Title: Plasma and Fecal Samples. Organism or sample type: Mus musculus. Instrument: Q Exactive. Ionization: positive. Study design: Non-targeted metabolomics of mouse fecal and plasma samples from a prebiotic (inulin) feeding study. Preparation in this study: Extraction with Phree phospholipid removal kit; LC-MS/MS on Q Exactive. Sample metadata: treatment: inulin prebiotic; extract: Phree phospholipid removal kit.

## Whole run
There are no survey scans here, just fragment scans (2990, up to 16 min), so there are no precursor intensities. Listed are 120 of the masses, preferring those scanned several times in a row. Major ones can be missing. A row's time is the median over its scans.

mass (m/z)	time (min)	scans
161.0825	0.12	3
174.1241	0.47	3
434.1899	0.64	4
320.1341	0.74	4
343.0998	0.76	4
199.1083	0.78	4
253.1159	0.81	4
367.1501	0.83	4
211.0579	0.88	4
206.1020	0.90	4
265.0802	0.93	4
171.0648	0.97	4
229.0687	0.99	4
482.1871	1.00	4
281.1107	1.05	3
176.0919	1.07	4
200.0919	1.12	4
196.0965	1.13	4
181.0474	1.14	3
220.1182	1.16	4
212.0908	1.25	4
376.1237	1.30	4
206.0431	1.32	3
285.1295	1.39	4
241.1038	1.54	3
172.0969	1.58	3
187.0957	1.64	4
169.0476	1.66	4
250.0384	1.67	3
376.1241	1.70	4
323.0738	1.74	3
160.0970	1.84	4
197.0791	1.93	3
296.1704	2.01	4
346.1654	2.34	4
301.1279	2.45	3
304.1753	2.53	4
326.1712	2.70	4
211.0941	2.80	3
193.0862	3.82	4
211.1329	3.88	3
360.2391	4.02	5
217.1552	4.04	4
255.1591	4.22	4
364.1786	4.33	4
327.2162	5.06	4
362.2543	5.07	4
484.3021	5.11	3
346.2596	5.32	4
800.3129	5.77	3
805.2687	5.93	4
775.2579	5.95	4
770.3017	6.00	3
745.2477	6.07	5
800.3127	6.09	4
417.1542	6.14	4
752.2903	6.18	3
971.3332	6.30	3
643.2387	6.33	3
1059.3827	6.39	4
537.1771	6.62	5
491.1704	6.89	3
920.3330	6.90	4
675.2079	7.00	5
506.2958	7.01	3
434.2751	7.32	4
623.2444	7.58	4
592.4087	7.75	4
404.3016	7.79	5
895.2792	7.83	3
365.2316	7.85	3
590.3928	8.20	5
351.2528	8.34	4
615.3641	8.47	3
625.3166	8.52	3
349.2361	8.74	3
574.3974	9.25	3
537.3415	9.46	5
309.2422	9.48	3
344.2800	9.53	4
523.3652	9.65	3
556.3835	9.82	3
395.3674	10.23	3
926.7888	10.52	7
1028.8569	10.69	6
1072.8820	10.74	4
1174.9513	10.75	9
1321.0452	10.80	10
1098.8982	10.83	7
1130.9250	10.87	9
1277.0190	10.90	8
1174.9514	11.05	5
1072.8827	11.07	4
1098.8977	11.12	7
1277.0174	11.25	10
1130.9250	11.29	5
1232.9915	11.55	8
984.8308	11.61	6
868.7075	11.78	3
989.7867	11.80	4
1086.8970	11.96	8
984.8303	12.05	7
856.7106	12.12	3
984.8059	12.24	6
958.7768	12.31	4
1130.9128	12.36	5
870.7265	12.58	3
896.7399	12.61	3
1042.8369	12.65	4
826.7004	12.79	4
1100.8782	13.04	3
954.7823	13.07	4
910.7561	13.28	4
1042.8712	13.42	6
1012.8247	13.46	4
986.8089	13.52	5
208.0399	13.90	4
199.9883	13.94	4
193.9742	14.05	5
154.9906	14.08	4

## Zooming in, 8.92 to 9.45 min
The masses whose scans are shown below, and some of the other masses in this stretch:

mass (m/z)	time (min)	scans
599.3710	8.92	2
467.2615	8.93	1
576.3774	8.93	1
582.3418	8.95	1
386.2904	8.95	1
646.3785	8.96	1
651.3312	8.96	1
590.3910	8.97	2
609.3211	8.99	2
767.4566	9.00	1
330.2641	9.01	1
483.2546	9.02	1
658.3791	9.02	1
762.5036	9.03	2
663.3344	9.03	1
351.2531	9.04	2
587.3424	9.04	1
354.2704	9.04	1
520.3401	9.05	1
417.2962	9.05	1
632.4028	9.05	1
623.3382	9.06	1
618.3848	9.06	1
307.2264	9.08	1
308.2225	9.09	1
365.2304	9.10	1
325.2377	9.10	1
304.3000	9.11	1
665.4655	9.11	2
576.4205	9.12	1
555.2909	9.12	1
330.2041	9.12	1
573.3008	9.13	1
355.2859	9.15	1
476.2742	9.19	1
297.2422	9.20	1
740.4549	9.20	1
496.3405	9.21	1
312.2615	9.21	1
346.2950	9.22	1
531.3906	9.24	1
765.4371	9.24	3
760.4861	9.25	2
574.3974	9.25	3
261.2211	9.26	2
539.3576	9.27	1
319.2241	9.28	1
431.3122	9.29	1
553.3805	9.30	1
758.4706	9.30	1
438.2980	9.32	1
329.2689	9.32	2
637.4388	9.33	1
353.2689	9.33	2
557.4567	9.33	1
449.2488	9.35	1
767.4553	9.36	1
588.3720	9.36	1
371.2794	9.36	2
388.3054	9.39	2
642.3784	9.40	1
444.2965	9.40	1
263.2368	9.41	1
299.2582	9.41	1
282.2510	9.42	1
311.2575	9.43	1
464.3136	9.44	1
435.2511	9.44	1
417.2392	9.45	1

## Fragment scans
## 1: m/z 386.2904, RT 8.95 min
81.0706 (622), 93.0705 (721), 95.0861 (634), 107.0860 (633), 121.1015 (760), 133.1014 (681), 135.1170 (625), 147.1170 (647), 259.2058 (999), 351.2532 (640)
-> Precursor loses H2O + NH3 to 351.2532. Assigned product ions: 259.2058 C18H27O+, 121.1015 C9H13+, 93.0705 C7H9+. A weak lead: MG 18:3;O, C21H36O5, [M+NH4]+.

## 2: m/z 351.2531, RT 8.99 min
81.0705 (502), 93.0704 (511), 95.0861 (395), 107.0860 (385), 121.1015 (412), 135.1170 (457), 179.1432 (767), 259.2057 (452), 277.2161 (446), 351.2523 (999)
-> Appears at about the same time as scan 1, and together they fit one molecule, C21H36O5, as [M+NH4]+ there and [M+H-H2O]+ here. So this ion is probably C21H35O4+.

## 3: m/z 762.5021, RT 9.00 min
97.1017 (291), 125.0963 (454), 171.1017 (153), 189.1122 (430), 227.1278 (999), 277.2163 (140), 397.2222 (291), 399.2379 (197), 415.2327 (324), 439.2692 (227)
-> Fragment formulas: 227.1278 C12H19O4+, 125.0963 C8H13O+. Ion C39H72NO13+, likely [M+NH4]+ of C39H68O13; structure open.

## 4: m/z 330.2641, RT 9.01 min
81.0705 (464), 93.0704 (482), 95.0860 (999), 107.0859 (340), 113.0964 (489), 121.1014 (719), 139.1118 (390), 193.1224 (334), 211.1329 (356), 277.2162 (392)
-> Tentatively CCCCCC1OC1CC1OC1CCCCCCCC(=O)O or a related isomer (C18H32O4, [M+NH4]+).
Candidates for C18H32O4 [M+NH4]+, with the chance of each: CCCCCC1OC1CC1OC1CCCCCCCC(=O)O (0.41) | other (0.59)

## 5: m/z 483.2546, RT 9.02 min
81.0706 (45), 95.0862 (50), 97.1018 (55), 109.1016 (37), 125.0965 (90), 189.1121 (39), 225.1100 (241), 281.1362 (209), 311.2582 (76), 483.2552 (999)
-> Assigned ions: 281.1362 C13H22NaO5+, 225.1100 C10H18NaO4+. Ion C23H40NaO9+, likely [M+Na]+ of C23H40O9; structure open.

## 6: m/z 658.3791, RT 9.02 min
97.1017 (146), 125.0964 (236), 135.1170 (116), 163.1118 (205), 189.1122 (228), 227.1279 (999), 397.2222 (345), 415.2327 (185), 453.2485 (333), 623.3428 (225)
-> Precursor loses H2O + NH3 to 623.3428. Formula candidates: C33H56NO12+ 0.54. The first would be C33H52O12 as [M+NH4]+. Under C33H56NO12+: assigned ions: 397.2222 C21H33O7+, 227.1279 C12H19O4+.

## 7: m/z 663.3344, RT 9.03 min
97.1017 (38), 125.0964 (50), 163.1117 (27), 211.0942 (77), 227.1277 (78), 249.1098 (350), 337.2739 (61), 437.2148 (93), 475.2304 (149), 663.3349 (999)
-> Low-mass fragments fit 125.0964 C8H13O+, 97.1017 C7H13+. Formula candidates: C33H52NaO12+ 0.19.

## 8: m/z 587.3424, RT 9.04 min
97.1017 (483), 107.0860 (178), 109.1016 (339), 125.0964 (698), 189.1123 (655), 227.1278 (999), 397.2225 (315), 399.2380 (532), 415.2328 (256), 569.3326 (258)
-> Precursor loses H2O to 569.3326. Fragments: 227.1278 C12H19O4+, 189.1123 C9H17O4+, 125.0964 C8H13O+. Tentative composition C30H51O11+.

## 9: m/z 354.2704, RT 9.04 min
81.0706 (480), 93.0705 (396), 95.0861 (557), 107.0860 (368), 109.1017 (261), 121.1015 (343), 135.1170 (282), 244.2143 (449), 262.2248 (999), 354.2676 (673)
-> Ion C21H37O4+, likely [M+H]+ of C21H36O4; structure open. What was isolated is the M+1 isotope of that ion.

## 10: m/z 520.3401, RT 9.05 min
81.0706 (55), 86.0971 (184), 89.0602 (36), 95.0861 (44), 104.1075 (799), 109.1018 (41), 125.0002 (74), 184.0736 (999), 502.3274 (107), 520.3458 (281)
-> Fragments: 184.0736 C5H15NO4P+, 104.1075 C5H14NO+, 86.0971 C5H12N+. Level 3: LPC 18:2 | C26H50NO7P | [M+H]+. The chain is known only by its carbons and double bonds.

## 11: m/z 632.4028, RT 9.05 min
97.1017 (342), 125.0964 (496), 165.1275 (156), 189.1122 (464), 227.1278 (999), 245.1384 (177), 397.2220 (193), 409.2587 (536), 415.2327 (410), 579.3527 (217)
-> Fragments: 415.2327 C21H35O8+, 409.2587 C23H37O6+, 227.1278 C12H19O4+, 189.1122 C9H17O4+, 125.0964 C8H13O+, 97.1017 C7H13+. Ion C32H58NO11+, likely [M+NH4]+ of C32H54O11; structure open.

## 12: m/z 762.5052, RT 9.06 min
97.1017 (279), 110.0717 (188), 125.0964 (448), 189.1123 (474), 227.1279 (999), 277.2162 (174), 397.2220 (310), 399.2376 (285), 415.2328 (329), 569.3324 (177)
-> Low-mass fragments fit 125.0964 C8H13O+, 110.0717 C5H8N3+, 97.1017 C7H13+.

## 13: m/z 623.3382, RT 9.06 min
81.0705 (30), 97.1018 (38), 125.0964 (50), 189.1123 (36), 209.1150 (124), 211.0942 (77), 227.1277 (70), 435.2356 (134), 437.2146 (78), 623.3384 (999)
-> Peaks explained: 437.2146 C21H34NaO8+, 435.2356 C22H36NaO7+, 211.0942 C9H16NaO4+, 209.1150 C10H18NaO3+. Ion C31H52NaO11+, likely [M+Na]+ of C31H52O11; structure open.

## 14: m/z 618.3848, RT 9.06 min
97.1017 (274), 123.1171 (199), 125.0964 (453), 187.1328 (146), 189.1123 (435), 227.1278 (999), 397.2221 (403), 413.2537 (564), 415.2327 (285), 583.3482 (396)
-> Appears at about the same time as scan 13, and together they fit one molecule, C31H52O11, as [M+Na]+ there and [M+NH4]+ here. That would make the ion C31H56NO11+.

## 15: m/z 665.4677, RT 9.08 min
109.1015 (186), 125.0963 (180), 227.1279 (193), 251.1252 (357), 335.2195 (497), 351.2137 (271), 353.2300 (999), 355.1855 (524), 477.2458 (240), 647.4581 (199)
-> Precursor loses H2O to 647.4581. Low-mass fragments fit 125.0963 C8H13O+, 109.1015 C8H13+.

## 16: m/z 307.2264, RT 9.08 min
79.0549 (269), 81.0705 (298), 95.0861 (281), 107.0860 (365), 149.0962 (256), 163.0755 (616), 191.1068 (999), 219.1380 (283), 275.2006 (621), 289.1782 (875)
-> Precursor loses CH4O to 275.2006. Tentative composition C19H31O3+. A better scan would help confirm this.

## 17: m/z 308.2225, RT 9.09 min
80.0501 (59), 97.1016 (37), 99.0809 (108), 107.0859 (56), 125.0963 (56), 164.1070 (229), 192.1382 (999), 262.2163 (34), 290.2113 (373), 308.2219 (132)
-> Assigned product ions: 290.2113 C18H28NO2+, 192.1382 C12H18NO+, 164.1070 C10H14NO+. Ion C18H30NO3+, likely [M+H]+ of C18H29NO3; structure open.
Candidates for C18H29NO3 [M+H]+, with the chance of each: CCCCCc1ccc(C(=O)CCCCCCCC(=O)O)[nH]1 (in silico) (0.18) | other (0.82)

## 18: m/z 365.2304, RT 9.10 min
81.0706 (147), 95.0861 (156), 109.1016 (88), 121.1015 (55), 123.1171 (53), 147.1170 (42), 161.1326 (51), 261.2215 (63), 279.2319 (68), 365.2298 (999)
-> Tentative composition C19H34NaO5+. Another ion of the same compound would help confirm this.

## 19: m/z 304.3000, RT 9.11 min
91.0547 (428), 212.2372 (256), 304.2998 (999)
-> Assigned ions: 212.2372 C14H30N+, 91.0547 C7H7+. [M]+ of C21H38N: Benzododecinium, CCCCCCCCCCCC[N+](C)(C)Cc1ccccc1, or an isomer much like it. Likely class: Benzene and substituted derivatives.

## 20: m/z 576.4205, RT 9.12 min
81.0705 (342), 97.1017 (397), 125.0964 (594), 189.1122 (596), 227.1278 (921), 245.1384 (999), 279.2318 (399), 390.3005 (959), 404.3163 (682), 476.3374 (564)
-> Low-mass fragments fit 125.0964 C8H13O+, 97.1017 C7H13+, 81.0705 C6H9+.

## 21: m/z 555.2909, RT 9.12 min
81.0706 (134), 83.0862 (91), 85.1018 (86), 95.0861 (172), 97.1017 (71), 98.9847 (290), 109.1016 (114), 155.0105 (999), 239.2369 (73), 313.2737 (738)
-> Assigned ions: 313.2737 C19H37O3+, 155.0105 C3H8O5P+, 98.9847 H4O4P+. Likely the lipid LPI 16:0 (C25H49O12P, [M+H-H2O]+).

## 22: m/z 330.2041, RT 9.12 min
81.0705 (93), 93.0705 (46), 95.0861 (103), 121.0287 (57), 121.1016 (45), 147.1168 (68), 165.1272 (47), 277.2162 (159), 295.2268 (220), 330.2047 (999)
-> Comes out with scan 17, and together they fit one molecule, C18H29NO3, as [M+H]+ there and [M+Na]+ here. The ion is then C18H29NNaO3+.

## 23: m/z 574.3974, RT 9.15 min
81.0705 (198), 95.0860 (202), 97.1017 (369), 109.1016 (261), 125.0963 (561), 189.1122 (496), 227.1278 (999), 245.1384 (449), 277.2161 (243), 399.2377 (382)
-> Low-mass fragments fit 125.0963 C8H13O+, 109.1016 C8H13+, 97.1017 C7H13+, 95.0860 C7H11+, 81.0705 C6H9+. Formula candidates: C30H56NO9+ 0.18.

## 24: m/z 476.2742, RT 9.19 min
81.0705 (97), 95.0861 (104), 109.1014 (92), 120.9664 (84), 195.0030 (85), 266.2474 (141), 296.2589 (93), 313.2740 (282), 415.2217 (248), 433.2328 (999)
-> Assigned ions: 433.2328 C19H39NaO7P+, 415.2217 C19H37NaO6P+, 313.2740 C19H37O3+, 109.1014 C8H13+, 95.0861 C7H11+, 81.0705 C6H9+. Tentative: LPE 16:0 (C21H44NO7P, [M+Na]+). Compound class: lysophosphatidylethanolamine.

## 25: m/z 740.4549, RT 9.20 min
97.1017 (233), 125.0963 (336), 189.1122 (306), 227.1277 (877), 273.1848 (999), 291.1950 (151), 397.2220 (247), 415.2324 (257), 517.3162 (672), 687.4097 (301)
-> Low-mass fragments fit 125.0963 C8H13O+, 97.1017 C7H13+. Formula candidates: C37H67NNaO12+ 0.17.

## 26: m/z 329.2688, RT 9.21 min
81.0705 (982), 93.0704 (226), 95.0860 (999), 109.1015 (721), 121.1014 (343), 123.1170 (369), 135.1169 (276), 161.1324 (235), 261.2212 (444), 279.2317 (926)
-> Assigned product ions: 279.2317 C18H31O2+, 261.2212 C18H29O+, 123.1170 C9H15+, 109.1015 C8H13+, 95.0860 C7H11+, 81.0705 C6H9+. A weak lead: FA 18:1;O2 methyl ester, C19H36O4, [M+H]+.

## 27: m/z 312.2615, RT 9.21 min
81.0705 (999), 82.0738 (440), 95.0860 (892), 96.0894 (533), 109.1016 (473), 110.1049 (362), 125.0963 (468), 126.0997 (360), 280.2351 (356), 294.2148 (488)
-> Precursor loses CH4O to 280.2351. Composition C19H35O3+; not identified further. What was isolated is the M+1 isotope of that ion.

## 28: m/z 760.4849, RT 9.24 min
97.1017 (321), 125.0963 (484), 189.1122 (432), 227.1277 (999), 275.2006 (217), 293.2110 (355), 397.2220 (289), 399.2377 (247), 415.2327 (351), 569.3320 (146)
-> Assigned ions: 293.2110 C18H29O3+, 227.1277 C12H19O4+, 189.1122 C9H17O4+, 125.0963 C8H13O+. Ion C39H70NO13+, likely [M+NH4]+ of C39H66O13; structure open.

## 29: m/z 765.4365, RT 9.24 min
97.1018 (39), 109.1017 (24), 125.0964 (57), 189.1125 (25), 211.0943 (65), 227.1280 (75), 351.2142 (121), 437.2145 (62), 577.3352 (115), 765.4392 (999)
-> Fragment formulas: 577.3352 C30H50NaO9+, 351.2142 C18H32NaO5+, 227.1280 C12H19O4+, 211.0943 C9H16NaO4+. Ion C39H66NaO13+, likely [M+Na]+ of C39H66O13; structure open.

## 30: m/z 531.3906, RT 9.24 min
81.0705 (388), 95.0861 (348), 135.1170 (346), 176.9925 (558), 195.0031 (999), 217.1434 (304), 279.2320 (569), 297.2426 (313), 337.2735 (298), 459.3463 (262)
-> Tentative composition C29H55O8+. A better scan would help confirm this.

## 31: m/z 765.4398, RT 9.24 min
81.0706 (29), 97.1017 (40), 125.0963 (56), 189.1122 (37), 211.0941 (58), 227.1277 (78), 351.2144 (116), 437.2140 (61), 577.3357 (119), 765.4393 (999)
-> Peaks explained: 577.3357 C30H50NaO9+, 351.2144 C18H32NaO5+, 227.1277 C12H19O4+. Ion C39H66NaO13+, likely [M+Na]+ of C39H66O13; structure open.

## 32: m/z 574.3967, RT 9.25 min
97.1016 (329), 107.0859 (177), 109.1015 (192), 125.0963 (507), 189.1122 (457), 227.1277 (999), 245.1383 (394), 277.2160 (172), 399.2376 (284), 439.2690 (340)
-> Low-mass fragments fit 125.0963 C8H13O+, 109.1015 C8H13+, 107.0859 C8H11+, 97.1016 C7H13+. Formula candidates: C30H56NO9+ 0.25.

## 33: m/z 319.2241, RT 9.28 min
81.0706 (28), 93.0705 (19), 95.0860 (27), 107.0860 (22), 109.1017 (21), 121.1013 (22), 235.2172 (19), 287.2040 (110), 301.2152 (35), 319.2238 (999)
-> Precursor loses H2O to 301.2152. Composition C18H32NaO3+; not identified further. Another ion of the same compound would help confirm this.

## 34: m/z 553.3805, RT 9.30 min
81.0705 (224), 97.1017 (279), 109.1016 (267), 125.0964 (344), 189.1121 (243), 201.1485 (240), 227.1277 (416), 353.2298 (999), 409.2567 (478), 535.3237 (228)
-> Low-mass fragments fit 125.0964 C8H13O+, 109.1016 C8H13+, 97.1017 C7H13+, 81.0705 C6H9+.

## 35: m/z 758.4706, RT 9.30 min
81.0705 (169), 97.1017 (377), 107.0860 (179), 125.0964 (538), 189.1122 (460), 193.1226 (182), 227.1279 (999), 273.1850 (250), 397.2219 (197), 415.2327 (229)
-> Low-mass fragments fit 125.0964 C8H13O+, 107.0860 C8H11+, 97.1017 C7H13+, 81.0705 C6H9+. Formula candidates: C39H68NO13+ 0.25.

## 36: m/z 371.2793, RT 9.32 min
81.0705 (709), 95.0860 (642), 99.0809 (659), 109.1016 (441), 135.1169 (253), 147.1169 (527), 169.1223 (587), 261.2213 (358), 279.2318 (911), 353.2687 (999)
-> Precursor loses H2O to 353.2687. Peaks explained: 353.2687 C21H37O4+, 279.2318 C18H31O2+, 81.0705 C6H9+. Likely the lipid MG 18:2;O (C21H38O5, [M+H]+).

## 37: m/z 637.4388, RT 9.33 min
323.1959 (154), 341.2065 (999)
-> Formula candidates: C33H62N2NaO8+ 0.08.

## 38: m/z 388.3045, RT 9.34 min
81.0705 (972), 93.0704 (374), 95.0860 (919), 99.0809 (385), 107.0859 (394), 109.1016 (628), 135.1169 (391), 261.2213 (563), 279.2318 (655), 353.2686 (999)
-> Appears at about the same time as scan 36, and the two masses fit one molecule, C21H38O5, as [M+H]+ there and [M+NH4]+ here. That would make the ion C21H42NO5+.

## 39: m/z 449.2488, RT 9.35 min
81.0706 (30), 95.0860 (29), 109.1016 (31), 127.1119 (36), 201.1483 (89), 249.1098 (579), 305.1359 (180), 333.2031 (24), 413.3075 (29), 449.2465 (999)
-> Low-mass fragments fit 127.1119 C8H15O+, 109.1016 C8H13+, 81.0706 C6H9+.

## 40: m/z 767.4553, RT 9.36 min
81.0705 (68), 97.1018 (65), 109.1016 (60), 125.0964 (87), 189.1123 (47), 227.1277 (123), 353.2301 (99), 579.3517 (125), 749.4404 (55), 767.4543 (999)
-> Low-mass fragments fit 125.0964 C8H13O+, 109.1016 C8H13+, 97.1018 C7H13+, 81.0705 C6H9+.

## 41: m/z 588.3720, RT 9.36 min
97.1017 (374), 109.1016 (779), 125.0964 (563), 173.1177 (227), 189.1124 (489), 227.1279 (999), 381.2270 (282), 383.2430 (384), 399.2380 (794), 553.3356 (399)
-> Precursor loses H2O + NH3 to 553.3356. Peaks explained: 399.2380 C21H35O7+, 227.1279 C12H19O4+, 125.0964 C8H13O+, 109.1016 C8H13+. Tentative composition C30H54NO10+.

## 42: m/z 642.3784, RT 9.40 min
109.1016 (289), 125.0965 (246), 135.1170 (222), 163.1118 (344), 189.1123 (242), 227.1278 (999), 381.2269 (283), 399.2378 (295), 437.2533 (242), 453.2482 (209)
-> Low-mass fragments fit 163.1118 C11H15O+, 135.1170 C10H15+, 125.0965 C8H13O+, 109.1016 C8H13+.

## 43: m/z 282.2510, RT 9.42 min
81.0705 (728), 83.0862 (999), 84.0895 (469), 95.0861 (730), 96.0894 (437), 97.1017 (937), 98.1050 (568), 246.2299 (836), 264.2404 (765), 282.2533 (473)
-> Precursor loses H2O to 264.2404, 2 H2O to 246.2299. Low-mass fragments fit 81.0705 C6H9+.

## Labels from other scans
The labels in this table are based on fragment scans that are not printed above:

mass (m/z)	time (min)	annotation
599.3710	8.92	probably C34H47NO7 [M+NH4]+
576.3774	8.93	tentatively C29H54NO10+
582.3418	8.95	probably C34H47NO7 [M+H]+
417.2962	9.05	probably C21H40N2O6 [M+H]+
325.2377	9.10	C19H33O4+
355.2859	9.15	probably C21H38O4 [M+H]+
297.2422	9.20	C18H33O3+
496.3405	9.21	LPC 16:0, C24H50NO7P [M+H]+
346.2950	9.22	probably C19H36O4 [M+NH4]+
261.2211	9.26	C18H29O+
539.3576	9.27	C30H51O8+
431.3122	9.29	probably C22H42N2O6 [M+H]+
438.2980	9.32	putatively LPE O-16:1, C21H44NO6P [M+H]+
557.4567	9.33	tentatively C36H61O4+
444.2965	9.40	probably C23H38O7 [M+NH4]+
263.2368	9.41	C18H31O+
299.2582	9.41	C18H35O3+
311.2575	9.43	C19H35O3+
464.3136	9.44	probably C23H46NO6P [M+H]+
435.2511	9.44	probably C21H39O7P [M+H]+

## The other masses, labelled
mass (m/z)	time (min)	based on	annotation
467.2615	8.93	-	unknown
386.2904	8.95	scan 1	tentatively MG 18:3;O, C21H36O5 [M+NH4]+
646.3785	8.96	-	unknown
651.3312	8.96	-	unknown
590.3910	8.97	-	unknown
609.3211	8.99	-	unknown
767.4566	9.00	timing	probably [M+Na]+ of the molecule that gives 762.5036 (C39H68O13)
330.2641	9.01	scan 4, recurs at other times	tentatively CCCCCC1OC1CC1OC1CCCCCCCC(=O)O or an isomer, C18H32O4 [M+NH4]+ (perhaps background, or a peak's tail)
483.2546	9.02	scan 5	probably C23H40O9 [M+Na]+
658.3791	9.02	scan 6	unknown
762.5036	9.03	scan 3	probably C39H68O13 [M+NH4]+
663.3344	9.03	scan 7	unknown
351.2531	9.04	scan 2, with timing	probably [M+H-H2O]+ of the molecule that gives 386.2904 (tentatively MG 18:3;O)
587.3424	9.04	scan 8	tentatively C30H51O11+
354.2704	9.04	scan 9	perhaps an isotope peak of C21H37O4+
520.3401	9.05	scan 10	LPC 18:2, C26H50NO7P [M+H]+
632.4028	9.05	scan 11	probably C32H54O11 [M+NH4]+
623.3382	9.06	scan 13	probably C31H52O11 [M+Na]+
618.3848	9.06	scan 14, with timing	probably [M+NH4]+ of the molecule that gives 623.3382 (C31H52O11)
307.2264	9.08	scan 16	tentatively C19H31O3+
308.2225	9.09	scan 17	probably C18H29NO3 [M+H]+
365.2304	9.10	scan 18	tentatively C19H34NaO5+
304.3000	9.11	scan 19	Benzododecinium or an isomer, C21H38N [M]+, usually a lab contaminant
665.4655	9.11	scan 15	unknown
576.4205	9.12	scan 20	unknown
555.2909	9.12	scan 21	likely LPI 16:0, C25H49O12P [M+H-H2O]+
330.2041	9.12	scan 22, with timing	probably [M+Na]+ of the molecule that gives 308.2225 (C18H29NO3)
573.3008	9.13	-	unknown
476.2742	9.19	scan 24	tentatively LPE 16:0 or an isomer, C21H44NO7P [M+Na]+
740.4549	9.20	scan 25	unknown
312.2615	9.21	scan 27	perhaps an isotope peak of C19H35O3+
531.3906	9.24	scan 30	tentatively C29H55O8+
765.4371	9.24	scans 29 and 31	probably C39H66O13 [M+Na]+
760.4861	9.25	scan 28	probably C39H66O13 [M+NH4]+
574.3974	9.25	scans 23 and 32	unknown
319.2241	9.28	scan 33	probably C18H32NaO3+
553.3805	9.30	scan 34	unknown
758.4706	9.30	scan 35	unknown
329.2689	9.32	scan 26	tentatively FA 18:1;O2 methyl ester, C19H36O4 [M+H]+
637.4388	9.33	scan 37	unknown
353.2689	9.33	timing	probably [M+H-H2O]+ of the molecule that gives 371.2794 (likely MG 18:2;O)
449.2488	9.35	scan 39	unknown
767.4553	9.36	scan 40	unknown
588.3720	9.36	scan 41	tentatively C30H54NO10+
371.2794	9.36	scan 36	likely MG 18:2;O, C21H38O5 [M+H]+
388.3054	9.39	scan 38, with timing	probably [M+NH4]+ of the molecule that gives 371.2794 (likely MG 18:2;O)
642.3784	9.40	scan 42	unknown
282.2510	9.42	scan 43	unknown
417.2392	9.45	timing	probably [M+H-H2O]+ of the molecule that gives 435.2511 (C21H39O7P)

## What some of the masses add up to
- At 8.95 min, 2 masses probably come from one molecule, tentatively MG 18:3;O (C21H36O5): 386.2904 [M+NH4]+ and 351.2531 [M+H-H2O]+.
- At 9.03 min, 2 masses probably come from one molecule, C39H68O13: 762.5036 [M+NH4]+ and 767.4566 [M+Na]+.
- At 9.06 min, 2 masses probably come from one molecule, C31H52O11: 623.3382 [M+Na]+ and 618.3848 [M+NH4]+.
- At 9.09 min, 2 masses probably come from one molecule, C18H29NO3: 308.2225 [M+H]+ and 330.2041 [M+Na]+.
- At 9.36 min, 3 masses probably come from one molecule, likely MG 18:2;O (C21H38O5): 371.2794 [M+H]+, 388.3054 [M+NH4]+ and 353.2689 [M+H-H2O]+.
- At 9.44 min, 2 masses probably come from one molecule, C21H39O7P: 435.2511 [M+H]+ and 417.2392 [M+H-H2O]+.